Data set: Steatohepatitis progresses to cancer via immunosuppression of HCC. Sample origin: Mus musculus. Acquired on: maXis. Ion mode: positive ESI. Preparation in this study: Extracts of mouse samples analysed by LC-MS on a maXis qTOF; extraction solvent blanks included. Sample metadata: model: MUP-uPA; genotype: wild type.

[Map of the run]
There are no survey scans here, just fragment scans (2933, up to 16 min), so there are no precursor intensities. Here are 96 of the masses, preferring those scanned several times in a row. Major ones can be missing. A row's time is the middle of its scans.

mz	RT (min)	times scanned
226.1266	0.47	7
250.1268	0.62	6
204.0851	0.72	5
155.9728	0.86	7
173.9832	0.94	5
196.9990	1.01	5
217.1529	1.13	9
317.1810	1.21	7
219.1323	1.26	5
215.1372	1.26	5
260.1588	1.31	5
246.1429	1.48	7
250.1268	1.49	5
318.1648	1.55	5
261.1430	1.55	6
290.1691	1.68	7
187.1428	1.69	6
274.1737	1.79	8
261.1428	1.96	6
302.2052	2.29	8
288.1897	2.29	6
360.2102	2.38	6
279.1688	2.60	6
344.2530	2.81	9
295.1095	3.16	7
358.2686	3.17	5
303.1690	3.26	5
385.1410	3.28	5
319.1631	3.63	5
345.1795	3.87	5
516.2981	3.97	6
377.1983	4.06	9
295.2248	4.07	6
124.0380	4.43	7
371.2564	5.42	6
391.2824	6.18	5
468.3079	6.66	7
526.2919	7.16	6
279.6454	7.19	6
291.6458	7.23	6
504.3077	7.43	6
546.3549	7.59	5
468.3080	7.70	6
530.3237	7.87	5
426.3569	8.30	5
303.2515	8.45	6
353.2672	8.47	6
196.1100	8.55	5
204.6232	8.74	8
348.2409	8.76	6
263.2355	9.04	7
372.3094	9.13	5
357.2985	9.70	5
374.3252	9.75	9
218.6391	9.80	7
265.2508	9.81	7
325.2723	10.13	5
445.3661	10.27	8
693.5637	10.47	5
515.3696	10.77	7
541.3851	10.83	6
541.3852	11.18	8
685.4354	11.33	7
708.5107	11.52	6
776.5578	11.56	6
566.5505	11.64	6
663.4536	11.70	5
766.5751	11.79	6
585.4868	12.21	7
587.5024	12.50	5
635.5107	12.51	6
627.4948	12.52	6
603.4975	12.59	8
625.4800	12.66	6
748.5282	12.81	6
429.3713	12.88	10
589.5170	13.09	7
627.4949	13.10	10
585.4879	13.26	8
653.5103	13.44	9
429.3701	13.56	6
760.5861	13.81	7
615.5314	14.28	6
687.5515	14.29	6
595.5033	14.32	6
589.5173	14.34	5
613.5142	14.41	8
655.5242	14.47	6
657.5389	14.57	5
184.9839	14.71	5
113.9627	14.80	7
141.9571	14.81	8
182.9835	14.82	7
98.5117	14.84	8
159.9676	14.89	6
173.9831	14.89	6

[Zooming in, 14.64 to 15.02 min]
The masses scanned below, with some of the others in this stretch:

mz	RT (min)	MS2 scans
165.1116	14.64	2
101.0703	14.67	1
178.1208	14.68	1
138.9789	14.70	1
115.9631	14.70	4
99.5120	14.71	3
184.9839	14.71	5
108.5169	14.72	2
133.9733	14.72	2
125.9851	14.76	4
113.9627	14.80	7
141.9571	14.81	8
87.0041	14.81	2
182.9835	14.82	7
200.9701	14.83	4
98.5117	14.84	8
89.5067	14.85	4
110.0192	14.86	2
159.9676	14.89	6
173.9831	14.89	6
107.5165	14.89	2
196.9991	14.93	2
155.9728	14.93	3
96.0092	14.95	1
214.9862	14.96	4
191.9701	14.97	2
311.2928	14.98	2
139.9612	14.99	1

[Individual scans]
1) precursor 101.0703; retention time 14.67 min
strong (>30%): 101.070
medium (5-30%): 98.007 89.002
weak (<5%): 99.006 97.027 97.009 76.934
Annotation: Tentative composition C4H9N2O+. A better scan would help confirm this.

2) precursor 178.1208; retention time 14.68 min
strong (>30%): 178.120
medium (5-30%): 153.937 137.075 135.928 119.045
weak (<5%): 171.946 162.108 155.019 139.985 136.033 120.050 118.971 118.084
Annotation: Ion formula C11H16NO+; adduct and structure open. A better scan would help confirm this.

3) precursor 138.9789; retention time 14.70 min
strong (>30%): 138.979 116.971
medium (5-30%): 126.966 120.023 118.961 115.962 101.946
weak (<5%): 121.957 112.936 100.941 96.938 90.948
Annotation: Likely inorganic or metal-containing ion.

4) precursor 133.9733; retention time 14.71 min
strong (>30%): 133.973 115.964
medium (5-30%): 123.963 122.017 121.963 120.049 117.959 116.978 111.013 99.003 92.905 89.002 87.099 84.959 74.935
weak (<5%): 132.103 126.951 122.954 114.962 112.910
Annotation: Tentative composition C3H4NOS2+. A better scan would help confirm this.

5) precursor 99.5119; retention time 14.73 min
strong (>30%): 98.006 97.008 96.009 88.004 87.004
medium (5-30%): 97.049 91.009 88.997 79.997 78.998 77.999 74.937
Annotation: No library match. No formula scored well.

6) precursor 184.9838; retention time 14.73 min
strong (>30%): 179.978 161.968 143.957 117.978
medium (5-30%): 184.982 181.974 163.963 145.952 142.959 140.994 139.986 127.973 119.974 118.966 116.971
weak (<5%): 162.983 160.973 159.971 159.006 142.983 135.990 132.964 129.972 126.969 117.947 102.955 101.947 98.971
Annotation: Likely inorganic or metal-containing ion.

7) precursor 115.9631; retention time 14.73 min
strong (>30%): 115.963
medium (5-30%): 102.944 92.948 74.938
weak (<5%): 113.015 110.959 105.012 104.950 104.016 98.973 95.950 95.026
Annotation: Likely inorganic or metal-containing ion. A better scan would help confirm this.

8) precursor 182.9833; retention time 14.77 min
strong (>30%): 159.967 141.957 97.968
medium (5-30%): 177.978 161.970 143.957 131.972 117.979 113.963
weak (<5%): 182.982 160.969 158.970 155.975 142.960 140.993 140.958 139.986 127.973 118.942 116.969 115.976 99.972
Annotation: Likely inorganic or metal-containing ion.

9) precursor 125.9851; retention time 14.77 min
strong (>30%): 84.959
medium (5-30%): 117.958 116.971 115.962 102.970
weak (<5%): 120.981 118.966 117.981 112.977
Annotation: Likely inorganic or metal-containing ion.

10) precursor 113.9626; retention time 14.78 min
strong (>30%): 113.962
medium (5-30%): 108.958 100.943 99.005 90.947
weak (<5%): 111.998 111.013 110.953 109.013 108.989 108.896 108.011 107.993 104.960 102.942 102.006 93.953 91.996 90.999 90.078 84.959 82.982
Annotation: Likely iron adduct ion: FeC2H4NO+. A better scan would help confirm this.

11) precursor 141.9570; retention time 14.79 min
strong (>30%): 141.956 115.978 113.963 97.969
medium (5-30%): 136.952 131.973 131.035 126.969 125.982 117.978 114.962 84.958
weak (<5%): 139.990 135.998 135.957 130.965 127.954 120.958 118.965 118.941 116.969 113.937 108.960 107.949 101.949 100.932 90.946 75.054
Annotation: Likely inorganic or metal-containing ion.

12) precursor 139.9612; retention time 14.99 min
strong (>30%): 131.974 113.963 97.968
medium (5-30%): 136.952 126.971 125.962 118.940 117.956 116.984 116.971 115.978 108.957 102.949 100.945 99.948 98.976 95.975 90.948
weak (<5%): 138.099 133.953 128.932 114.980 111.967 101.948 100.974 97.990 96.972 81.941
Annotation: Likely inorganic or metal-containing ion.

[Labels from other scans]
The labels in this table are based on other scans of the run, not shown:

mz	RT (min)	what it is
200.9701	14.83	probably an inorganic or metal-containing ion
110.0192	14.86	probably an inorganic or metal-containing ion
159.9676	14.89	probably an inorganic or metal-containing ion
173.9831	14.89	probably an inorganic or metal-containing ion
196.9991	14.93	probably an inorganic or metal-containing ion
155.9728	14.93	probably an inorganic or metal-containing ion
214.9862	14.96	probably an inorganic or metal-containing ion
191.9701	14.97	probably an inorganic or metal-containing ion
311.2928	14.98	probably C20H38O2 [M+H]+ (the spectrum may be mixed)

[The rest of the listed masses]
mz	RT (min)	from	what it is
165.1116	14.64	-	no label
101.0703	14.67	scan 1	tentatively C4H9N2O+
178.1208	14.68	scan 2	probably C11H16NO+
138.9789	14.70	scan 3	probably an inorganic or metal-containing ion
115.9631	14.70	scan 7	probably an inorganic or metal-containing ion
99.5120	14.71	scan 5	no label
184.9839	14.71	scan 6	probably an inorganic or metal-containing ion
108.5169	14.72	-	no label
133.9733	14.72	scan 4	tentatively C3H4NOS2+
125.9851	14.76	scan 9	probably an inorganic or metal-containing ion
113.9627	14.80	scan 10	probably an iron adduct ion
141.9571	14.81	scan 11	probably an inorganic or metal-containing ion
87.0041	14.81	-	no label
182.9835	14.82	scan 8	probably an inorganic or metal-containing ion
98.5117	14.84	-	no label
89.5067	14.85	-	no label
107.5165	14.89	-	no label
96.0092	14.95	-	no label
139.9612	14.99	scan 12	probably an inorganic or metal-containing ion